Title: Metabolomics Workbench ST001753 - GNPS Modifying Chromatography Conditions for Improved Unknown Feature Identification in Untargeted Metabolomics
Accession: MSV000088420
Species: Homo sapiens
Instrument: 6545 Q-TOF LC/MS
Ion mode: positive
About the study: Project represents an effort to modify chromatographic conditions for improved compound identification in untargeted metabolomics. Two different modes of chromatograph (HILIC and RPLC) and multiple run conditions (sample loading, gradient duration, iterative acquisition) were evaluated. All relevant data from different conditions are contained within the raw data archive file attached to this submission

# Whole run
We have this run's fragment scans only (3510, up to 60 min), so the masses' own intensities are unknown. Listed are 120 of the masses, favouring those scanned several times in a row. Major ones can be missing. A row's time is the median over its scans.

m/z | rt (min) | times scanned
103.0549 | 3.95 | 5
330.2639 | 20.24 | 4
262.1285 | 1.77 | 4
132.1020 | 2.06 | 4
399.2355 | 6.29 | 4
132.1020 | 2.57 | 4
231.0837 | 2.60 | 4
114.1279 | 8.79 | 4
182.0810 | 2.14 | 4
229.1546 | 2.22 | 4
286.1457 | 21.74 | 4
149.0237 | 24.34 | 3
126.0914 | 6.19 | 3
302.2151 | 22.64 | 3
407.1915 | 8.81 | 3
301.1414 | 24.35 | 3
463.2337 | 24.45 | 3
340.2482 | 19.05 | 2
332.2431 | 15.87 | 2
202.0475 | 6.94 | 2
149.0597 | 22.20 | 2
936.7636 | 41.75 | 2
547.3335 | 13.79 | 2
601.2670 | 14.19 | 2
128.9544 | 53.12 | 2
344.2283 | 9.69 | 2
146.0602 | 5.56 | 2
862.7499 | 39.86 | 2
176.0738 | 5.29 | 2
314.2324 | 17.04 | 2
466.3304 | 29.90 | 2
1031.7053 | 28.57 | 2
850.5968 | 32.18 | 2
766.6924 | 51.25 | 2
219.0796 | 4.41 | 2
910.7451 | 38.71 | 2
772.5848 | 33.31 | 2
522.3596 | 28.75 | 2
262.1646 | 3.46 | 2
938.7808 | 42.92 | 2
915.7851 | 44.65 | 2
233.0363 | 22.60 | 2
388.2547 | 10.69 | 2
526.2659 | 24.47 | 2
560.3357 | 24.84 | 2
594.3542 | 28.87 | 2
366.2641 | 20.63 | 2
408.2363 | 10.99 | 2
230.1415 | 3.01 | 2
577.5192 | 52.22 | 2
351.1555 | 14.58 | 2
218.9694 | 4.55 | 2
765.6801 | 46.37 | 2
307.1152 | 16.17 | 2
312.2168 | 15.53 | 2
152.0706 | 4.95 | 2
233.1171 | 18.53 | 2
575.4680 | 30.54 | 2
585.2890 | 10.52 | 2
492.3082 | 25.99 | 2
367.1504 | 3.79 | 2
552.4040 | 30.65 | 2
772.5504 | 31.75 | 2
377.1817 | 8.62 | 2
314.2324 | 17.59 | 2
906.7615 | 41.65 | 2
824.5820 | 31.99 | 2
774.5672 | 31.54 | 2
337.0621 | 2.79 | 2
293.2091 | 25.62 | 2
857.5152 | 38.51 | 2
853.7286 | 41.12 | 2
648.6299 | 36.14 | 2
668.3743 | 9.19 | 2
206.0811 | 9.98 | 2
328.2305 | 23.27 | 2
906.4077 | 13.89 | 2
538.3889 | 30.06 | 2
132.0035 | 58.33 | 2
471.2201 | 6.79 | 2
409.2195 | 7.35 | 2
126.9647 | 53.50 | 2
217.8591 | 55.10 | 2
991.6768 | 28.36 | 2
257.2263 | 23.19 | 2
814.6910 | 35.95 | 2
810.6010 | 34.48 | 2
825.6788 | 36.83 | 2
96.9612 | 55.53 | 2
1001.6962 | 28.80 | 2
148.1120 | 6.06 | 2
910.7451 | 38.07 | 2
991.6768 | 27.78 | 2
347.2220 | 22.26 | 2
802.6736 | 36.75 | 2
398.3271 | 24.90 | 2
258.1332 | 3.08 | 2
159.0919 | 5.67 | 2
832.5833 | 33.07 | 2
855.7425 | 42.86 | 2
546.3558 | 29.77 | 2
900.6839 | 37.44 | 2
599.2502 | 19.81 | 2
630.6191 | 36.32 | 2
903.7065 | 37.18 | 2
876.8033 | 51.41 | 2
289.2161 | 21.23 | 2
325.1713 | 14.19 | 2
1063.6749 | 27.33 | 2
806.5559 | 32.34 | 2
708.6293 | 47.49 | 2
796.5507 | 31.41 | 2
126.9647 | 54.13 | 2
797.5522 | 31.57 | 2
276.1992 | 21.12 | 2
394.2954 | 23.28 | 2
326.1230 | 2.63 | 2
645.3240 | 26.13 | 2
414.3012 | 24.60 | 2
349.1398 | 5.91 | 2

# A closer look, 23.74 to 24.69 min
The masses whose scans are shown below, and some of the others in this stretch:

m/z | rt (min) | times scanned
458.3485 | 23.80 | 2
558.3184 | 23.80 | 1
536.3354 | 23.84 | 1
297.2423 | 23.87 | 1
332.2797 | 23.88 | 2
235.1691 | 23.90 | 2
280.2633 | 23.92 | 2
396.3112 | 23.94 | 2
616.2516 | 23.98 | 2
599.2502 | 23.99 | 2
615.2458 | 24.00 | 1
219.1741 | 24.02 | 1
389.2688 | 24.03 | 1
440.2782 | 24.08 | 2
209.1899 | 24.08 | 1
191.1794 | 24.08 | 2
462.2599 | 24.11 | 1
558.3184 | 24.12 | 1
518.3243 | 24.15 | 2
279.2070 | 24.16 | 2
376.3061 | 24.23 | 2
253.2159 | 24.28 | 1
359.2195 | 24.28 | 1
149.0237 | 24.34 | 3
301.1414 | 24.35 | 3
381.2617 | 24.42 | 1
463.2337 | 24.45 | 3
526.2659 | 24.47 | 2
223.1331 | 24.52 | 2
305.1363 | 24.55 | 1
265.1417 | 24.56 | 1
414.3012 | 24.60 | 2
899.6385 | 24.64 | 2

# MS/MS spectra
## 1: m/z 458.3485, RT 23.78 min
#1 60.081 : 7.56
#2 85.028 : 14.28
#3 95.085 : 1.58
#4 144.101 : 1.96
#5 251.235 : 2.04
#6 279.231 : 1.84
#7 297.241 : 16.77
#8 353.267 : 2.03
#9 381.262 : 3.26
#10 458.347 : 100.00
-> Lipid: CAR 18:1;O2 (C25H47NO6, [M+H]+).
Assigned peaks:
m/z 60.081 C3H10N+
m/z 85.028 C4H5O2+
m/z 95.085 C7H11+
m/z 144.101 C7H14NO2+
m/z 251.235 C17H31O+
m/z 279.231 C18H31O2+
m/z 297.241 C18H33O3+
m/z 353.267 C21H37O4+
m/z 381.262 C22H37O5+
m/z 458.347 C25H48NO6+ (precursor)

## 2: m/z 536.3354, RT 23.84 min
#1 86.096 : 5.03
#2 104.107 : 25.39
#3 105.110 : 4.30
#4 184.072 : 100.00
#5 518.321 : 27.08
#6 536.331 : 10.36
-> A weak lead: LPC 18:2;O, C26H50NO8P, [M+H]+. (p = 0.93).
Assigned peaks:
m/z 86.096 C5H12N+
m/z 104.107 C5H14NO+
m/z 184.072 C5H15NO4P+
m/z 518.321 C26H49NO7P+
m/z 536.331 C26H51NO8P+ (precursor)

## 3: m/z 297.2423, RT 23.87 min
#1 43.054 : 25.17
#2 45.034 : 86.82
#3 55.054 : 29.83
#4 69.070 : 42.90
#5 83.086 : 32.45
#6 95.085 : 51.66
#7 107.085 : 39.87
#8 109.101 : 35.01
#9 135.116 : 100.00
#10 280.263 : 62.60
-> Ion formula C18H33O3+; adduct and structure open. (p = 0.99).
Assigned peaks:
m/z 43.054 C3H7+
m/z 45.034 C2H5O+
m/z 55.054 C4H7+
m/z 69.070 C5H9+
m/z 83.086 C6H11+
m/z 95.085 C7H11+
m/z 107.085 C8H11+
m/z 109.101 C8H13+
m/z 135.116 C10H15+

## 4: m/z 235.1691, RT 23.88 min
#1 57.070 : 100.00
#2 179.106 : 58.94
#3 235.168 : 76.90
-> Likely 3,5-Ditert-butyl-4-hydroxybenzaldehyde, CC(C)(C)c1cc(C=O)cc(C(C)(C)C)c1O (C15H22O2, [M+H]+). (p = 0.88).
Chance of each structure for C15H22O2 [M+H]+:
0.88 3,5-Ditert-butyl-4-hydroxybenzaldehyde, CC(C)(C)c1cc(C=O)cc(C(C)(C)C)c1O
0.06 3,5-Di-tert-butylsalicylaldehyde, CC(C)(C)c1cc(C=O)c(O)c(C(C)(C)C)c1
0.06 not listed
Assigned peaks:
m/z 57.070 C4H9+ (*C(C)(C)C)
m/z 179.106 C11H15O2+ (*c1cc(C=O)cc(C(C)(C)C)c1O)
m/z 235.168 C15H23O2+ (precursor)

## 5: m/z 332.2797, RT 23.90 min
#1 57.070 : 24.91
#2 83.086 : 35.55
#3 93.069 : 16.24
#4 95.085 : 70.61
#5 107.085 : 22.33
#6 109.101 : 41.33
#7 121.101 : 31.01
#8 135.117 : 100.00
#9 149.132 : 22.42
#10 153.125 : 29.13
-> C18H38NO4+; most likely C18H34O4 as [M+NH4]+. No structure assigned. (p = 0.85).
Chance of each structure for C18H34O4 [M+NH4]+:
0.19 CC(C)CC(C)(C#CC(C)(CC(C)C)OCCO)OCCO
0.81 not listed
Assigned peaks:
m/z 57.070 C4H9+
m/z 83.086 C6H11+
m/z 93.069 C7H9+
m/z 95.085 C7H11+
m/z 107.085 C8H11+
m/z 109.101 C8H13+
m/z 121.101 C9H13+
m/z 135.117 C10H15+
m/z 149.132 C11H17+

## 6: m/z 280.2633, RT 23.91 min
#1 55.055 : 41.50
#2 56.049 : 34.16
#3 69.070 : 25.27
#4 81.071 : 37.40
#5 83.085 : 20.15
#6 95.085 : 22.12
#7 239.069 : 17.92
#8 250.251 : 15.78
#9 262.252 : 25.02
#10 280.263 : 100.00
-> Ion formula C18H34NO+; adduct and structure open. (p = 0.99).
Assigned peaks:
m/z 55.055 C4H7+
m/z 56.049 C3H6N+
m/z 69.070 C5H9+
m/z 81.071 C6H9+
m/z 83.085 C6H11+
m/z 95.085 C7H11+
m/z 250.251 C17H32N+
m/z 262.252 C18H32N+
m/z 280.263 C18H34NO+ (precursor)

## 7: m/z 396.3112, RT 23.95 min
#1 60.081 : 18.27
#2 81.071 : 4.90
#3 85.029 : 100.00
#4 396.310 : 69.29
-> Ion formula C23H42NO4+; adduct and structure open. (p = 1.00). Likely class: Fatty Acyls.
Assigned peaks:
m/z 60.081 C3H10N+
m/z 81.071 C6H9+
m/z 85.029 C4H5O2+
m/z 396.310 C23H42NO4+ (precursor)

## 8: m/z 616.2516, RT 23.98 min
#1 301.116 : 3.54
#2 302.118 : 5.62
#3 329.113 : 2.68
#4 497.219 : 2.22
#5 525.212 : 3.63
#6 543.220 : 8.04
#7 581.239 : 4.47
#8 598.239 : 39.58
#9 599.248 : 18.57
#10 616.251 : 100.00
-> Ranked ion formulas (unconfirmed): C33H37F3NO7+, score 0.61; C33H39NNaO9+, score 0.20. Mass differences fit H2O to 598.239.

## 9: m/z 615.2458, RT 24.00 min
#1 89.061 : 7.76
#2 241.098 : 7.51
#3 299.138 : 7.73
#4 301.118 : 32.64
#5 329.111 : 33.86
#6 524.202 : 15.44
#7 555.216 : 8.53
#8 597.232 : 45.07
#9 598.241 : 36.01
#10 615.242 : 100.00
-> C33H35N4O8+; most likely C33H34N4O8 as [M+H]+. No structure assigned. (p = 0.88).
Assigned peaks:
m/z 241.098 C14H13N2O2+
m/z 299.138 C17H19N2O3+
m/z 301.118 C16H17N2O4+
m/z 329.111 C17H17N2O5+
m/z 524.202 C27H30N3O8+
m/z 597.232 C33H33N4O7+
m/z 598.241 C33H34N4O7+•
m/z 615.242 C33H35N4O8+ (precursor)

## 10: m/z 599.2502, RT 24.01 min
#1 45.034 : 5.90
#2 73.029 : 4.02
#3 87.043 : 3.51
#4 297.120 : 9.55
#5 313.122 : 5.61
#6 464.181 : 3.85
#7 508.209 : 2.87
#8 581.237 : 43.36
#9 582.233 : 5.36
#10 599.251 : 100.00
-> Ion formula probably C33H35N4O7+. (p = 0.76).
Assigned peaks:
m/z 45.034 C2H5O+
m/z 73.029 C3H5O2+
m/z 87.043 C4H7O2+
m/z 313.122 C22H17O2+
m/z 464.181 C25H26N3O6+
m/z 581.237 C33H33N4O6+
m/z 599.251 C33H35N4O7+ (precursor)

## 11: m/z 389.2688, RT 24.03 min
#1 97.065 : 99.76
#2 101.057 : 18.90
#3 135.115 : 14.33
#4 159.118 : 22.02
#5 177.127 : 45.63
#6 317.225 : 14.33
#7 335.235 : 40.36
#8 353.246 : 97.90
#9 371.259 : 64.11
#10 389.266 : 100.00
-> Ion formula C24H37O4+; adduct and structure open. (p = 1.00). Likely class: Steroids and steroid derivatives.
Assigned peaks:
m/z 97.065 C6H9O+
m/z 159.118 C12H15+
m/z 177.127 C12H17O+
m/z 317.225 C24H29+
m/z 335.235 C24H31O+
m/z 353.246 C24H33O2+
m/z 371.259 C24H35O3+
m/z 389.266 C24H37O4+ (precursor)

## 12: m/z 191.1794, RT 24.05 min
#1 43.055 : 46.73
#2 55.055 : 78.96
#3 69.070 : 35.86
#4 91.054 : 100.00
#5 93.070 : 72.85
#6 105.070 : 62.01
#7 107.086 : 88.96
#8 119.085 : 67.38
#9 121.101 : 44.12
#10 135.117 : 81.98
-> Ion formula C14H23+; adduct and structure open. (p = 1.00).
Assigned peaks:
m/z 43.055 C3H7+
m/z 55.055 C4H7+
m/z 69.070 C5H9+
m/z 91.054 C7H7+
m/z 93.070 C7H9+
m/z 105.070 C8H9+
m/z 107.086 C8H11+
m/z 119.085 C9H11+
m/z 121.101 C9H13+
m/z 135.117 C10H15+

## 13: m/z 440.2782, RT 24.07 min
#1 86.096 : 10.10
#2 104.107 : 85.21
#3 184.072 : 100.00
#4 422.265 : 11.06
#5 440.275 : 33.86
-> Level 3: LPC 12:0 | C20H42NO7P | [M+H]+.
Assigned peaks:
m/z 86.096 C5H12N+
m/z 104.107 C5H14NO+
m/z 184.072 C5H15NO4P+
m/z 422.265 C20H41NO6P+
m/z 440.275 C20H43NO7P+ (precursor)

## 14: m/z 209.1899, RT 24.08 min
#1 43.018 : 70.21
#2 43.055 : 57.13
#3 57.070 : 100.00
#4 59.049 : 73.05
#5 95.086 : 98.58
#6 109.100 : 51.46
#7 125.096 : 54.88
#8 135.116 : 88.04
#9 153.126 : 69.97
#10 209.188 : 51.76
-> Ion formula C14H25O+; adduct and structure open. (p = 1.00).
Assigned peaks:
m/z 43.018 C2H3O+
m/z 43.055 C3H7+
m/z 57.070 C4H9+
m/z 59.049 C3H7O+
m/z 95.086 C7H11+
m/z 109.100 C8H13+
m/z 125.096 C8H13O+
m/z 135.116 C10H15+
m/z 153.126 C10H17O+
m/z 209.188 C14H25O+ (precursor)

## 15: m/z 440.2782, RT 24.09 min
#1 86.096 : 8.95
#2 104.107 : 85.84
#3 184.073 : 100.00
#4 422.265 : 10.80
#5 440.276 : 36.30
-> Lipid: LPC 12:0 (C20H42NO7P, [M+H]+).
Assigned peaks:
m/z 86.096 C5H12N+
m/z 104.107 C5H14NO+
m/z 184.073 C5H15NO4P+
m/z 422.265 C20H41NO6P+
m/z 440.276 C20H43NO7P+ (precursor)

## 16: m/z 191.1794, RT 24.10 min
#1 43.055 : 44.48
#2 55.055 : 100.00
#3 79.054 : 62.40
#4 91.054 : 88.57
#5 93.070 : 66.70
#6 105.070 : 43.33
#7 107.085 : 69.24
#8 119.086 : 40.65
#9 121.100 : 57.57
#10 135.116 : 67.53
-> Ion formula C14H23+; adduct and structure open. (p = 1.00).
Assigned peaks:
m/z 43.055 C3H7+
m/z 55.055 C4H7+
m/z 79.054 C6H7+
m/z 91.054 C7H7+
m/z 93.070 C7H9+
m/z 105.070 C8H9+
m/z 107.085 C8H11+
m/z 119.086 C9H11+
m/z 121.100 C9H13+
m/z 135.116 C10H15+

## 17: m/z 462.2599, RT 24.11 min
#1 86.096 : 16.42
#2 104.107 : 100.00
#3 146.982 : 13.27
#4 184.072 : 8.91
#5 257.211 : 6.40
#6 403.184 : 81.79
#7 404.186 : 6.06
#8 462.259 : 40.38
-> Comes out with scan 13, and the two masses fit one molecule, C20H42NO7P, as [M+H]+ there and [M+Na]+ here. Probably LPC 12:0, C20H42NO7P, as [M+Na]+. (p = 0.84).
Assigned peaks:
m/z 86.096 C5H12N+
m/z 104.107 C5H14NO+
m/z 146.982 C2H5NaO4P+
m/z 257.211 C15H29O3+
m/z 403.184 C17H33NaO7P+
m/z 462.259 C20H42NNaO7P+ (precursor)

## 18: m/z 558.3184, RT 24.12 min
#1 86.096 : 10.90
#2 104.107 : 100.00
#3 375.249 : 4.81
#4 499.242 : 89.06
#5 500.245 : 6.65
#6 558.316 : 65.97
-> C26H50NNaO8P+; most likely C26H50NO8P as [M+Na]+. No structure assigned. (p = 0.97). Likely class: Glycerophospholipids.
Assigned peaks:
m/z 86.096 C5H12N+
m/z 104.107 C5H14NO+
m/z 375.249 C21H36NaO4+
m/z 499.242 C23H41NaO8P+
m/z 558.316 C26H50NNaO8P+ (precursor)

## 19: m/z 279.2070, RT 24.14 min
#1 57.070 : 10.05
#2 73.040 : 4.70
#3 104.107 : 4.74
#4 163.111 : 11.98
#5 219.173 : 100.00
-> Ranked ion formulas (unconfirmed): C16H27N2O2+, score 0.41. By mass alone: 57.070 C4H9+.

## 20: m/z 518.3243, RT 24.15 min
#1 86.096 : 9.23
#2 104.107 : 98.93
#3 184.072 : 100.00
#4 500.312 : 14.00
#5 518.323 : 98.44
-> Level 3: LPC 18:3 | C26H48NO7P | [M+H]+.
Assigned peaks:
m/z 86.096 C5H12N+
m/z 104.107 C5H14NO+
m/z 184.072 C5H15NO4P+
m/z 500.312 C26H47NO6P+
m/z 518.323 C26H49NO7P+ (precursor)

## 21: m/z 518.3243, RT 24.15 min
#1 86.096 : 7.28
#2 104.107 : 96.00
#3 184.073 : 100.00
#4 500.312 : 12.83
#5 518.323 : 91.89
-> Level 3: LPC 18:3 | C26H48NO7P | [M+H]+. The chain is known only by its carbons and double bonds.
Assigned peaks:
m/z 86.096 C5H12N+
m/z 104.107 C5H14NO+
m/z 184.073 C5H15NO4P+
m/z 500.312 C26H47NO6P+
m/z 518.323 C26H49NO7P+ (precursor)

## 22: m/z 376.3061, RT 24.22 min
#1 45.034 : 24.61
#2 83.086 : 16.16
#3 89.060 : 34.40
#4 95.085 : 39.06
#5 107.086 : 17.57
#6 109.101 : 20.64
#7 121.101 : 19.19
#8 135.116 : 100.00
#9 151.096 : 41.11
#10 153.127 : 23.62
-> C20H42NO5+; most likely C20H38O5 as [M+NH4]+. No structure assigned. (p = 0.88).
Assigned peaks:
m/z 45.034 C2H5O+
m/z 83.086 C6H11+
m/z 95.085 C7H11+
m/z 107.086 C8H11+
m/z 109.101 C8H13+
m/z 121.101 C9H13+
m/z 135.116 C10H15+
m/z 151.096 C6H15O4+
m/z 153.127 C10H17O+

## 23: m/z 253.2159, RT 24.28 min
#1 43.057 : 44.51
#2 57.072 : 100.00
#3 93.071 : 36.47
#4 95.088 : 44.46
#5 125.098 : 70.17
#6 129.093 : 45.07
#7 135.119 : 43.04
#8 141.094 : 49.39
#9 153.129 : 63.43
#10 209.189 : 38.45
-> Ion formula probably C16H29O2+. Some main peaks are unassigned, so the spectrum may be mixed.

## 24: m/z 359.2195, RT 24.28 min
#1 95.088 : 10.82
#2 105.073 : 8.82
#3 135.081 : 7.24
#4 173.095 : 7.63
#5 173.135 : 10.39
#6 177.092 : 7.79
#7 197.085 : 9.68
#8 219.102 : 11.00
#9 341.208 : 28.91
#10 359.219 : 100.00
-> Ion formula probably C20H32NaO4+.

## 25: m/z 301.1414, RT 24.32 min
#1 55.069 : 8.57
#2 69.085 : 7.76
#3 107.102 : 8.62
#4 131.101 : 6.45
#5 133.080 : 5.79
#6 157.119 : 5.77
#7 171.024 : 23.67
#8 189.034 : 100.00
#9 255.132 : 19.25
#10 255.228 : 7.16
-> Ion formula probably C16H22NaO4+. This scan alone may not settle the call. Some main peaks are unassigned, so the spectrum may be mixed.

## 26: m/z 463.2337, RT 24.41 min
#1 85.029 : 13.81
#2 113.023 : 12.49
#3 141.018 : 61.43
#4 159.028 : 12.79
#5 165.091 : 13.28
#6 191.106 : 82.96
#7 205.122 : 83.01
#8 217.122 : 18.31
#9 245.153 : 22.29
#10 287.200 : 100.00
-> Ion formula C25H35O8+; adduct and structure open. (p = 0.98).
Assigned peaks:
m/z 85.029 C4H5O2+
m/z 113.023 C5H5O3+
m/z 141.018 C6H5O4+
m/z 159.028 C6H7O5+
m/z 165.091 C10H13O2+
m/z 191.106 C12H15O2+
m/z 205.122 C13H17O2+
m/z 217.122 C14H17O2+
m/z 245.153 C16H21O2+
m/z 287.200 C19H27O2+

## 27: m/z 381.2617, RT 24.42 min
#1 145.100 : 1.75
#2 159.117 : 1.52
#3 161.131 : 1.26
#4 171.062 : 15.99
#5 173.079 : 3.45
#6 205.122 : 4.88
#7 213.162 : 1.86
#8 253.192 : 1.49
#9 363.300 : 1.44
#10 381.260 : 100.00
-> By mass alone: 159.117 C12H15+.

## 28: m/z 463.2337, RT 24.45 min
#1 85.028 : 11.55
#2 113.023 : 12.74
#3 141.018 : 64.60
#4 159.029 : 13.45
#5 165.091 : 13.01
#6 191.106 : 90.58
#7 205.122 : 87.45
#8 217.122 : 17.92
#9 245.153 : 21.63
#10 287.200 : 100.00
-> Ion formula C25H35O8+; adduct and structure open. (p = 0.98).
Assigned peaks:
m/z 85.028 C4H5O2+
m/z 113.023 C5H5O3+
m/z 141.018 C6H5O4+
m/z 159.029 C6H7O5+
m/z 165.091 C10H13O2+
m/z 191.106 C12H15O2+
m/z 205.122 C13H17O2+
m/z 217.122 C14H17O2+
m/z 245.153 C16H21O2+
m/z 287.200 C19H27O2+

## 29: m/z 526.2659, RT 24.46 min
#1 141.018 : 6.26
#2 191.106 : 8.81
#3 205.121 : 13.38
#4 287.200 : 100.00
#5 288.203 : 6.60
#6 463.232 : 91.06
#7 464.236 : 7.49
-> C26H40NO10+; most likely C26H36O10 as [M+NH4]+. No structure assigned. (p = 0.92). Likely class: Prenol lipids.
Assigned peaks:
m/z 141.018 C6H5O4+
m/z 191.106 C12H15O2+
m/z 205.121 C13H17O2+
m/z 287.200 C19H27O2+
m/z 463.232 C25H35O8+

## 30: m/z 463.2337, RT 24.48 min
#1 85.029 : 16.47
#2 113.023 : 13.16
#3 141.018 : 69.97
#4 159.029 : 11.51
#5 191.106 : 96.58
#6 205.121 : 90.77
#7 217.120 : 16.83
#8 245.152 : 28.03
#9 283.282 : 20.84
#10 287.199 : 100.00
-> Ion formula C25H35O8+; adduct and structure open. (p = 0.98).
Assigned peaks:
m/z 85.029 C4H5O2+
m/z 113.023 C5H5O3+
m/z 141.018 C6H5O4+
m/z 159.029 C6H7O5+
m/z 191.106 C12H15O2+
m/z 205.121 C13H17O2+
m/z 245.152 C16H21O2+
m/z 287.199 C19H27O2+

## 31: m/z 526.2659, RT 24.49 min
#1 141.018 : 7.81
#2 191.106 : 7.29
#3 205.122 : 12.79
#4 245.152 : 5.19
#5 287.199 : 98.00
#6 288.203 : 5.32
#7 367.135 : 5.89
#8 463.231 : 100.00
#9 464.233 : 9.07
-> C26H40NO10+; most likely C26H36O10 as [M+NH4]+. No structure assigned. (p = 0.92). Likely class: Prenol lipids.
Assigned peaks:
m/z 141.018 C6H5O4+
m/z 191.106 C12H15O2+
m/z 205.122 C13H17O2+
m/z 245.152 C16H21O2+
m/z 287.199 C19H27O2+
m/z 463.231 C25H35O8+

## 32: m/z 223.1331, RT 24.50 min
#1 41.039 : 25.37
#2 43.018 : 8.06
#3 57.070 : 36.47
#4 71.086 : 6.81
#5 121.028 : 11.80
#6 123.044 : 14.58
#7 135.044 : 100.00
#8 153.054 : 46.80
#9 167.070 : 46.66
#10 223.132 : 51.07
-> Ion formula C13H19O3+; adduct and structure open. (p = 0.99).
Assigned peaks:
m/z 41.039 C3H5+
m/z 43.018 C2H3O+
m/z 57.070 C4H9+
m/z 71.086 C5H11+
m/z 121.028 C7H5O2+
m/z 123.044 C7H7O2+
m/z 135.044 C8H7O2+
m/z 153.054 C8H9O3+
m/z 167.070 C9H11O3+
m/z 223.132 C13H19O3+ (precursor)

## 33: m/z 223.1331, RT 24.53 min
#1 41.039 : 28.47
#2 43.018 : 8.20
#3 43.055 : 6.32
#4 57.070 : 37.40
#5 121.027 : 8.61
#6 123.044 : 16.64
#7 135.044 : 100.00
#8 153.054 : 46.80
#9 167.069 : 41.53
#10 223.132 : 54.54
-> Ion formula C13H19O3+; adduct and structure open. (p = 0.99).
Assigned peaks:
m/z 41.039 C3H5+
m/z 43.018 C2H3O+
m/z 43.055 C3H7+
m/z 57.070 C4H9+
m/z 121.027 C7H5O2+
m/z 123.044 C7H7O2+
m/z 135.044 C8H7O2+
m/z 153.054 C8H9O3+
m/z 167.069 C9H11O3+
m/z 223.132 C13H19O3+ (precursor)

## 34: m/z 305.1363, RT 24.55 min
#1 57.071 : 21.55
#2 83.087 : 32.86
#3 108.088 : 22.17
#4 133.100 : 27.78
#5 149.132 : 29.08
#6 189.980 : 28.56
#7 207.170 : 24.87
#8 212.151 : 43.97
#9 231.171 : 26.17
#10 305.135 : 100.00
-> Ion formula C15H22NaO5+; adduct and structure open.

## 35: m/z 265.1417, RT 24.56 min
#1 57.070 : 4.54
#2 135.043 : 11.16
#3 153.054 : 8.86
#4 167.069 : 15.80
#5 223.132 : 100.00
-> C15H21O4+; most likely C15H20O4 as [M+H]+. No structure assigned. (p = 0.70).
Assigned peaks:
m/z 57.070 C4H9+
m/z 135.043 C8H7O2+
m/z 153.054 C8H9O3+
m/z 223.132 C13H19O3+

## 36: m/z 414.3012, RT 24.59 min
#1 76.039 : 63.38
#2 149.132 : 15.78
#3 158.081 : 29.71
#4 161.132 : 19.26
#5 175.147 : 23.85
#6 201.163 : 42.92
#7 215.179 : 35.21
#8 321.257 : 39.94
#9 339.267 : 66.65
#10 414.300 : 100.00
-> Ion formula C26H40NO3+; adduct and structure open. (p = 1.00). Likely class: Steroids and steroid derivatives. Possibly formed in the source.
Assigned peaks:
m/z 76.039 C2H6NO2+
m/z 149.132 C11H17+
m/z 158.081 C7H12NO3+
m/z 161.132 C12H17+
m/z 175.147 C13H19+
m/z 201.163 C15H21+
m/z 215.179 C16H23+
m/z 321.257 C24H33+
m/z 339.267 C24H35O+
m/z 414.300 C26H40NO3+ (precursor)

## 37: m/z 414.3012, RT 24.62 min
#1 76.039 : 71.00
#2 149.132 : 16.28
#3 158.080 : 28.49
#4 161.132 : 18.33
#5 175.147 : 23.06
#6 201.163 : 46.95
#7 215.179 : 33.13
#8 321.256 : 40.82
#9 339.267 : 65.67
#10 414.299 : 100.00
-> Ion formula C26H40NO3+; adduct and structure open. (p = 1.00). Likely class: Steroids and steroid derivatives. Possibly formed in the source.
Assigned peaks:
m/z 76.039 C2H6NO2+
m/z 149.132 C11H17+
m/z 158.080 C7H12NO3+
m/z 161.132 C12H17+
m/z 175.147 C13H19+
m/z 201.163 C15H21+
m/z 215.179 C16H23+
m/z 321.256 C24H33+
m/z 339.267 C24H35O+
m/z 414.299 C26H40NO3+ (precursor)

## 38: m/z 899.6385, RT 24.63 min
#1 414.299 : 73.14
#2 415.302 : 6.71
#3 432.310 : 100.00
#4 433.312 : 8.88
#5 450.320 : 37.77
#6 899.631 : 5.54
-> Ion formula C52H87N2O10+; adduct and structure open. (p = 1.00).
Assigned peaks:
m/z 414.299 C26H40NO3+
m/z 432.310 C26H42NO4+
m/z 450.320 C26H44NO5+
m/z 899.631 C52H87N2O10+ (precursor)

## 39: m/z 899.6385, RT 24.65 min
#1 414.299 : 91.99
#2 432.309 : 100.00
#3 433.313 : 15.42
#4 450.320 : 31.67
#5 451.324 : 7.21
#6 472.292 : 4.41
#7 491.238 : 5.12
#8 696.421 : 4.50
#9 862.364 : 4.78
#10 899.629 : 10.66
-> Ion formula C52H87N2O10+; adduct and structure open. (p = 1.00). Likely class: Steroids and steroid derivatives.
Assigned peaks:
m/z 414.299 C26H40NO3+
m/z 432.309 C26H42NO4+
m/z 450.320 C26H44NO5+
m/z 899.629 C52H87N2O10+ (precursor)

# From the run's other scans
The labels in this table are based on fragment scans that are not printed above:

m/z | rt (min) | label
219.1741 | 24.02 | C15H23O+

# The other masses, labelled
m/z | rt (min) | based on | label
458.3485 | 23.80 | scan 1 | CAR 18:1;O2, C25H47NO6 [M+H]+
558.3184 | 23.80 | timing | probably [M+Na]+ of the molecule that gives 536.3354 (tentatively LPC 18:2;O)
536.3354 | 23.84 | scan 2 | tentatively LPC 18:2;O, C26H50NO8P [M+H]+
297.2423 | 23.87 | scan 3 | C18H33O3+
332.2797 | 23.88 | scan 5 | probably C18H34O4 [M+NH4]+
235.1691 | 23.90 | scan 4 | likely 3,5-Ditert-butyl-4-hydroxybenzaldehyde, C15H22O2 [M+H]+, usually a lab contaminant
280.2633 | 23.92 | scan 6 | C18H34NO+
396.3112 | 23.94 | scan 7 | C23H42NO4+
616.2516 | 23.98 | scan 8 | unknown
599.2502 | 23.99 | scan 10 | tentatively C33H35N4O7+
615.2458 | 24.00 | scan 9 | probably C33H34N4O8 [M+H]+
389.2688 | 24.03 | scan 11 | C24H37O4+
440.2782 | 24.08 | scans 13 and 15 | LPC 12:0, C20H42NO7P [M+H]+
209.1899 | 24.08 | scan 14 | C14H25O+
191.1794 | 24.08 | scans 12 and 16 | C14H23+
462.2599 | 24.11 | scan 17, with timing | probably [M+Na]+ of the molecule that gives 440.2782 (LPC 12:0)
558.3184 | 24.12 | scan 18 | probably C26H50NO8P [M+Na]+
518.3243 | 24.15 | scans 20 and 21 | LPC 18:3, C26H48NO7P [M+H]+
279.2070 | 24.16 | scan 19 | unknown
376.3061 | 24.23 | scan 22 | probably C20H38O5 [M+NH4]+
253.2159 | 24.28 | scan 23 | tentatively C16H29O2+ (the spectrum may be mixed)
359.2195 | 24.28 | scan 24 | tentatively C20H32NaO4+
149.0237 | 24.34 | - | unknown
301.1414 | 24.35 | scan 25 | tentatively C16H22NaO4+ (the spectrum may be mixed)
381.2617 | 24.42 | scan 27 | unknown
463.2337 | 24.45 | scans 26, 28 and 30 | C25H35O8+
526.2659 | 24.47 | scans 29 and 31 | probably C26H36O10 [M+NH4]+
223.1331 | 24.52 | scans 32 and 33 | C13H19O3+
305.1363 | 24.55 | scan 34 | probably C15H22NaO5+
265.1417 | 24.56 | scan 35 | probably C15H20O4 [M+H]+
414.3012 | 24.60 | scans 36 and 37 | C26H40NO3+
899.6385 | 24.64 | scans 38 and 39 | C52H87N2O10+

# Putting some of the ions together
- At 23.84 min, 2 masses probably come from one molecule, tentatively LPC 18:2;O (C26H50NO8P): 536.3354 [M+H]+ and 558.3184 [M+Na]+.
- At 24.08 min, 2 masses probably come from one molecule, LPC 12:0 (C20H42NO7P): 440.2782 [M+H]+ and 462.2599 [M+Na]+.